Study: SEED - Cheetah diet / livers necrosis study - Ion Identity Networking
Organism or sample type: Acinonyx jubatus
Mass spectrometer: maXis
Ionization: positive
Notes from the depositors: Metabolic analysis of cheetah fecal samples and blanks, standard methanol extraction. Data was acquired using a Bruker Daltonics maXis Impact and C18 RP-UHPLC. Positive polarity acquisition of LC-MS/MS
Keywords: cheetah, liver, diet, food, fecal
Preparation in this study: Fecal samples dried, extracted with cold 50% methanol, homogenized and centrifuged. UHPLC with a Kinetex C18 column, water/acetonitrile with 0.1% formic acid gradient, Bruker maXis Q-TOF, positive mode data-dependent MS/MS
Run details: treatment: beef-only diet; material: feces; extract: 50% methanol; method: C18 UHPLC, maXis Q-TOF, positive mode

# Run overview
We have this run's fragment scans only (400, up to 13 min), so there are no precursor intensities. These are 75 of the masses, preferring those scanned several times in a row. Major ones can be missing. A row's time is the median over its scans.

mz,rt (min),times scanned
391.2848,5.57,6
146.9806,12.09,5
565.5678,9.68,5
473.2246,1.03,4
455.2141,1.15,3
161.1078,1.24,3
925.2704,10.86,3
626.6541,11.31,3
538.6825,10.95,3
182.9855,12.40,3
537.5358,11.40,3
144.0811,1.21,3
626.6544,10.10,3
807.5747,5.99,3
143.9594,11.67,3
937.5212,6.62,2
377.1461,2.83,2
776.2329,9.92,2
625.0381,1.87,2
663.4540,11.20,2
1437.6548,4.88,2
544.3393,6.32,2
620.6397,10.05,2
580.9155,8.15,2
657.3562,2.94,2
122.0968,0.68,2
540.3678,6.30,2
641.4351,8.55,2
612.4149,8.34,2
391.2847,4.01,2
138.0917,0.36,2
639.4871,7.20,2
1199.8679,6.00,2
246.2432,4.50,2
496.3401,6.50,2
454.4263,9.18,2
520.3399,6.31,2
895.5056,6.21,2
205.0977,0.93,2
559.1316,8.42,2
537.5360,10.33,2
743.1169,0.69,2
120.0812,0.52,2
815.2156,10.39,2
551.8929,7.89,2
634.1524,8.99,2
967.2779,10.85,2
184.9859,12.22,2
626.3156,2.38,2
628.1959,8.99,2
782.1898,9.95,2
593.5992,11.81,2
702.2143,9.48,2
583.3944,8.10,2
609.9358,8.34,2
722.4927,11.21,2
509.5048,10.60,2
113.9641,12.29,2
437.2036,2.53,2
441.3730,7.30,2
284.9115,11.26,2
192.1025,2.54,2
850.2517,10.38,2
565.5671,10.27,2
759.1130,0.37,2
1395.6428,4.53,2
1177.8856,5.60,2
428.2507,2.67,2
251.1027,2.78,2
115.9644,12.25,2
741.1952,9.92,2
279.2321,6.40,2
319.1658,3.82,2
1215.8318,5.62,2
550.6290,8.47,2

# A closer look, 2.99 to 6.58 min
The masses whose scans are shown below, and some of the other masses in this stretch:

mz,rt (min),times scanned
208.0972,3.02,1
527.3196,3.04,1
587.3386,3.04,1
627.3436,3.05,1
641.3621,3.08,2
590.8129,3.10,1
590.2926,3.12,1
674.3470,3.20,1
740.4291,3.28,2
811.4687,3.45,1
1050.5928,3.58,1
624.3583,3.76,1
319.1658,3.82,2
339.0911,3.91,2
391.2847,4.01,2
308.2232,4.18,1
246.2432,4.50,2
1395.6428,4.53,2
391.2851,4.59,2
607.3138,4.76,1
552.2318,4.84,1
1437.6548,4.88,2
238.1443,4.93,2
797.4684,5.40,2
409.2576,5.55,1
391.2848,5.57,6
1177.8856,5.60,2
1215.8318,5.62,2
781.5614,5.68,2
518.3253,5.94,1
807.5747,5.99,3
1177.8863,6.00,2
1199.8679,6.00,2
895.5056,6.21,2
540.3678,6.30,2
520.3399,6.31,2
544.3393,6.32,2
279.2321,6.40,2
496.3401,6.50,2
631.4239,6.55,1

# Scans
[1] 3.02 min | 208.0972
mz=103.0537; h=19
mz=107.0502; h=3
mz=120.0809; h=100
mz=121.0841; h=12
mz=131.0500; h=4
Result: [M+H]+ of C11H13NO3, probably N-acetylphenylalanine, CC(=O)NC(Cc1ccccc1)C(=O)O.
Structure candidates for C11H13NO3 [M+H]+, most likely first: N-acetylphenylalanine, CC(=O)NC(Cc1ccccc1)C(=O)O (0.90); other (0.10)

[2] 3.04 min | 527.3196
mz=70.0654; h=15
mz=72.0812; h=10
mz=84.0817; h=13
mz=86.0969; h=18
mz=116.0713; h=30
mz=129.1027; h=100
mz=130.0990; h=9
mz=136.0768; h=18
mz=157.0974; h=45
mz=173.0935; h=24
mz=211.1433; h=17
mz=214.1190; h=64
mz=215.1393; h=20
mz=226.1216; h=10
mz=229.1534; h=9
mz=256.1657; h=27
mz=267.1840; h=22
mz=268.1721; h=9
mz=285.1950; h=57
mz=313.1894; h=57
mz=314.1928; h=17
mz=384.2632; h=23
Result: C24H43N6O7+; most likely C24H42N6O7 as [M+H]+. No structure assigned.
Structure candidates for C24H42N6O7 [M+H]+, most likely first: CC(C)C(NC(=O)CN)C(=O)NCC(=O)NC(C(=O)NC(C(=O)N1CCCC1C(=O)O)C(C)C)C(C)C (in silico) (0.15); other (0.85)

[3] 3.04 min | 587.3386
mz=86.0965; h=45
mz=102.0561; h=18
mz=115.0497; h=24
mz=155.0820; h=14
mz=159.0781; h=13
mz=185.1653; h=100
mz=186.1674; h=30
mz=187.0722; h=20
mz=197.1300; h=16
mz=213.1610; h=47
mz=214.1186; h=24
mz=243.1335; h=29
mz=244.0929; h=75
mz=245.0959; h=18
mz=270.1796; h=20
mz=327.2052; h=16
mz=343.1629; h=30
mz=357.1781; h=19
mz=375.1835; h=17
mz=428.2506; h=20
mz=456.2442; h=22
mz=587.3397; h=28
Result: By mass alone: 155.0820 C7H11N2O2+, 86.0965 C5H12N+. Possible markers: 86.0965 (leucine or isoleucine immonium).

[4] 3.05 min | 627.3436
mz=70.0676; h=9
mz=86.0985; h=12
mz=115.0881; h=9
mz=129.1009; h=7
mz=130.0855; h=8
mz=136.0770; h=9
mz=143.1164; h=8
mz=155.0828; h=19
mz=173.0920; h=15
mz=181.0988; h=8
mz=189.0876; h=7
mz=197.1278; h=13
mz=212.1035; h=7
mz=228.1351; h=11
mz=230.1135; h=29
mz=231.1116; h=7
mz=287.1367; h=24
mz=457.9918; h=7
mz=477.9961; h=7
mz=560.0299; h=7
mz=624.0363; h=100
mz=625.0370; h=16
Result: By mass alone: 173.0920 C7H13N2O3+.

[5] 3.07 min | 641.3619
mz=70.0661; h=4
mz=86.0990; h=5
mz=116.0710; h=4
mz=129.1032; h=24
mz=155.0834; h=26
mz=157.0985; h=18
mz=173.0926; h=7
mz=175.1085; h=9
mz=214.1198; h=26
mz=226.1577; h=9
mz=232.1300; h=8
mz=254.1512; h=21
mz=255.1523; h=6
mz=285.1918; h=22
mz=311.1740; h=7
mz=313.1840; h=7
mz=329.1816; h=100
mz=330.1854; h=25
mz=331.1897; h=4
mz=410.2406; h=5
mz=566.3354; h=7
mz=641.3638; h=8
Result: [M+H]+ of C28H48N8O9; a weak lead is CC(C)C(NC(=O)CN)C(=O)NCC(=O)NC(C(=O)N1CCCC1C(=O)NCC(=O)NC(C(=O)NCC(=O)O)C(C)C)C(C)C or something close to it.

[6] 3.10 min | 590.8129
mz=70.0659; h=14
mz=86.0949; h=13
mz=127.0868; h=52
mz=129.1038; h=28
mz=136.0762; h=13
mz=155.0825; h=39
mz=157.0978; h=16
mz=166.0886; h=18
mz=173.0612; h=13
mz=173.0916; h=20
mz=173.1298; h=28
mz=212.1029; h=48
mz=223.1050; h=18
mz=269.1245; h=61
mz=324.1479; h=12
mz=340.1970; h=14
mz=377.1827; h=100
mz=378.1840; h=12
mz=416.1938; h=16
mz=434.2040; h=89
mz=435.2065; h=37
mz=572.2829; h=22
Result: By mass alone: 157.0978 C7H13N2O2+, 136.0762 C8H10NO+, 127.0868 C6H11N2O+, 70.0659 C4H8N+.

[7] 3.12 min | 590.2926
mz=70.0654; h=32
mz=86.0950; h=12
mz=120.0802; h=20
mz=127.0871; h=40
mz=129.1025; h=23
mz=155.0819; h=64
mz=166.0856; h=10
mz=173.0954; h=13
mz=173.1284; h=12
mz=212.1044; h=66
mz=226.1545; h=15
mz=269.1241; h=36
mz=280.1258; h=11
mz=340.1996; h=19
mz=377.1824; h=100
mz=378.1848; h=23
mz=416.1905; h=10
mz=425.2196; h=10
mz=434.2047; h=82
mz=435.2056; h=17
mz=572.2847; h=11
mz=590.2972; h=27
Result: C27H40N7O8+; most likely C27H39N7O8 as [M+H]+. No structure assigned. Class: Polypeptides.
Structure candidates for C27H39N7O8 [M+H]+, most likely first: CC(C)C(NC(=O)CN)C(=O)NCC(=O)N1CCCC1C(=O)NCC(=O)NCC(=O)NC(Cc1ccccc1)C(=O)O (in silico) (0.16); other (0.84)

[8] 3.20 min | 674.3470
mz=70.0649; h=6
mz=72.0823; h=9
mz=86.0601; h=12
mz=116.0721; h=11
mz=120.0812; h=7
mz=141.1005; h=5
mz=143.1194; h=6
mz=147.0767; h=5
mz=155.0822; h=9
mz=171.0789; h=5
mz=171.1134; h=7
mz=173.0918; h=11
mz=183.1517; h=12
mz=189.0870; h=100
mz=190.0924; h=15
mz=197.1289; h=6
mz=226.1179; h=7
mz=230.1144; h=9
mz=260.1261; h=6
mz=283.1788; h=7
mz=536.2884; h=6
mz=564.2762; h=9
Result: By mass alone: 173.0918 C7H13N2O3+, 171.1134 C8H15N2O2+, 155.0822 C7H11N2O2+, 120.0812 C8H10N+, 86.0601 C4H8NO+.

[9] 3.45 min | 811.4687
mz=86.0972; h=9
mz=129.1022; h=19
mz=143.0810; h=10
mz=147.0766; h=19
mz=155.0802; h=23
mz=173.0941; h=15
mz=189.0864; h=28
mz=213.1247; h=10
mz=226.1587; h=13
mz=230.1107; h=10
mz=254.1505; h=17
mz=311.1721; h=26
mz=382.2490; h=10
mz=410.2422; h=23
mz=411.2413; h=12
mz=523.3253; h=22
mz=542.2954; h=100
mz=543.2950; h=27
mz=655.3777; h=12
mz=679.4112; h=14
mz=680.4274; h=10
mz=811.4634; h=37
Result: By mass alone: 147.0766 C5H11N2O3+, 86.0972 C5H12N+.

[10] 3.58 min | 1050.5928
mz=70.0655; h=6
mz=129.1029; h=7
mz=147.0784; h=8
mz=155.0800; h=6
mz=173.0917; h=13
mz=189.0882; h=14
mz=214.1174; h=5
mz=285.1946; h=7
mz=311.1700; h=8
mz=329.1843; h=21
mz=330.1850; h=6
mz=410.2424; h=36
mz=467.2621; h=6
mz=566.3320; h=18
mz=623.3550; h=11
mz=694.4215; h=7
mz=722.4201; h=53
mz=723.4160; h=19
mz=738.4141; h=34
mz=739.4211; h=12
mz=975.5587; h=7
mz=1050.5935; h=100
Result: By mass alone: 173.0917 C7H13N2O3+, 129.1029 C6H13N2O+, 70.0655 C4H8N+.

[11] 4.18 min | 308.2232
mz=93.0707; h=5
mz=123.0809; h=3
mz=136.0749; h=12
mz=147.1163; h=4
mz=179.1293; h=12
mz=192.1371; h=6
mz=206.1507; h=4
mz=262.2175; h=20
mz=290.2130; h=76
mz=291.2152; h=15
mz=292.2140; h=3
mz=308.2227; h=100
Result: Neutral losses: H2O to 290.2130, CH2O2 to 262.2175. By mass alone: 93.0707 C7H9+. Formula candidates: C18H30NO3+ 0.92. The first would be C18H29NO3 as [M+H]+.

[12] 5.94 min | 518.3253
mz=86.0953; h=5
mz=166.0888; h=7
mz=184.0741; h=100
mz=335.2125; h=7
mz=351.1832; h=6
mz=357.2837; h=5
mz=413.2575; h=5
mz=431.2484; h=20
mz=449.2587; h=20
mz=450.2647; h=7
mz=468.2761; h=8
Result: A weak lead: LPC 18:3, C26H48NO7P, [M+H]+.

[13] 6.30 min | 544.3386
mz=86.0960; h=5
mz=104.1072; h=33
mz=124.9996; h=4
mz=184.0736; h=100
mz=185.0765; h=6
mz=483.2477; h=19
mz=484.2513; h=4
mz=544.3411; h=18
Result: [M+H]+ of LPC 20:4, C28H50NO7P (rule-based lipid annotation).

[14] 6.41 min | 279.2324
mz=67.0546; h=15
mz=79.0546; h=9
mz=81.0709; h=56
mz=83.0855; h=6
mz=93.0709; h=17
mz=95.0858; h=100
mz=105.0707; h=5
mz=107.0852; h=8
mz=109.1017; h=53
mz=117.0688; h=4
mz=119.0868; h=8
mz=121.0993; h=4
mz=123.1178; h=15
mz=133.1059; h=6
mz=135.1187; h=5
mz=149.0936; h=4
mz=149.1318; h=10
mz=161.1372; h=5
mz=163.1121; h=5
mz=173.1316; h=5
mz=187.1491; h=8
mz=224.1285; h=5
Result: The ion is C18H31O2+. Class: Fatty Acyls.

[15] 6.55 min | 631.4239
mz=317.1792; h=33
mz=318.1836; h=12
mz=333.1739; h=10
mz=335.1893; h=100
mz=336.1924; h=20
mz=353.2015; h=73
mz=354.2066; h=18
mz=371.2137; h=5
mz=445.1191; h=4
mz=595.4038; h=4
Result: Formula candidates: C36H60N2O5P+ 0.09.

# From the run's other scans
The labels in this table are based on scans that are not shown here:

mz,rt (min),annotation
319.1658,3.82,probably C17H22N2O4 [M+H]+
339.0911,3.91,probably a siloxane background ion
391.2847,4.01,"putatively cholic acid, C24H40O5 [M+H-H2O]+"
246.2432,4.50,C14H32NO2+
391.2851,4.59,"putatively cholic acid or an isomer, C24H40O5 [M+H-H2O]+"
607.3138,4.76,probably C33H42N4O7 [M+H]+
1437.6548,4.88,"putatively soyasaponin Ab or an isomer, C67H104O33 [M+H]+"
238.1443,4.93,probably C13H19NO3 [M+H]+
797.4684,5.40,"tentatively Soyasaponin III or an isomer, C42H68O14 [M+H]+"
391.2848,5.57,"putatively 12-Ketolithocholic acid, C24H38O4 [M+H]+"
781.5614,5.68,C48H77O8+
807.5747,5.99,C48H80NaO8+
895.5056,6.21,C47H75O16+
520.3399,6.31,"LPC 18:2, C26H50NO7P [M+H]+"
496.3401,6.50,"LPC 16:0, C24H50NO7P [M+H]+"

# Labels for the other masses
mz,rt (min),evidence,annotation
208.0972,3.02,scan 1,"likely N-acetylphenylalanine, C11H13NO3 [M+H]+"
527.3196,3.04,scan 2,probably C24H42N6O7 [M+H]+
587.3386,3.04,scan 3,no label
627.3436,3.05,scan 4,no label
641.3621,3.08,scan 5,"tentatively CC(C)C(NC(=O)CN)C(=O)NCC(=O)NC(C(=O)N1CCCC1C(=O)NCC(=O)NC(C(=O)NCC(=O)O)C(C)C)C(C)C or an isomer, C28H48N8O9 [M+H]+"
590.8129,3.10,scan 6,no label
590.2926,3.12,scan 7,probably C27H39N7O8 [M+H]+
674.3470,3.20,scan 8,no label
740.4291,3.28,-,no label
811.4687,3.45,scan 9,no label
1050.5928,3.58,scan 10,no label
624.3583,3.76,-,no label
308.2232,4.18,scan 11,no label
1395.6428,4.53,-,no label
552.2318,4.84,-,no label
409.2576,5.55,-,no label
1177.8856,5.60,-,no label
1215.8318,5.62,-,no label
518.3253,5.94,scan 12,"tentatively LPC 18:3, C26H48NO7P [M+H]+"
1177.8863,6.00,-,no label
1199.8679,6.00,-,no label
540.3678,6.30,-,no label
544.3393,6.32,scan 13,"LPC 20:4, C28H50NO7P [M+H]+"
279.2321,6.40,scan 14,C18H31O2+
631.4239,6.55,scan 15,no label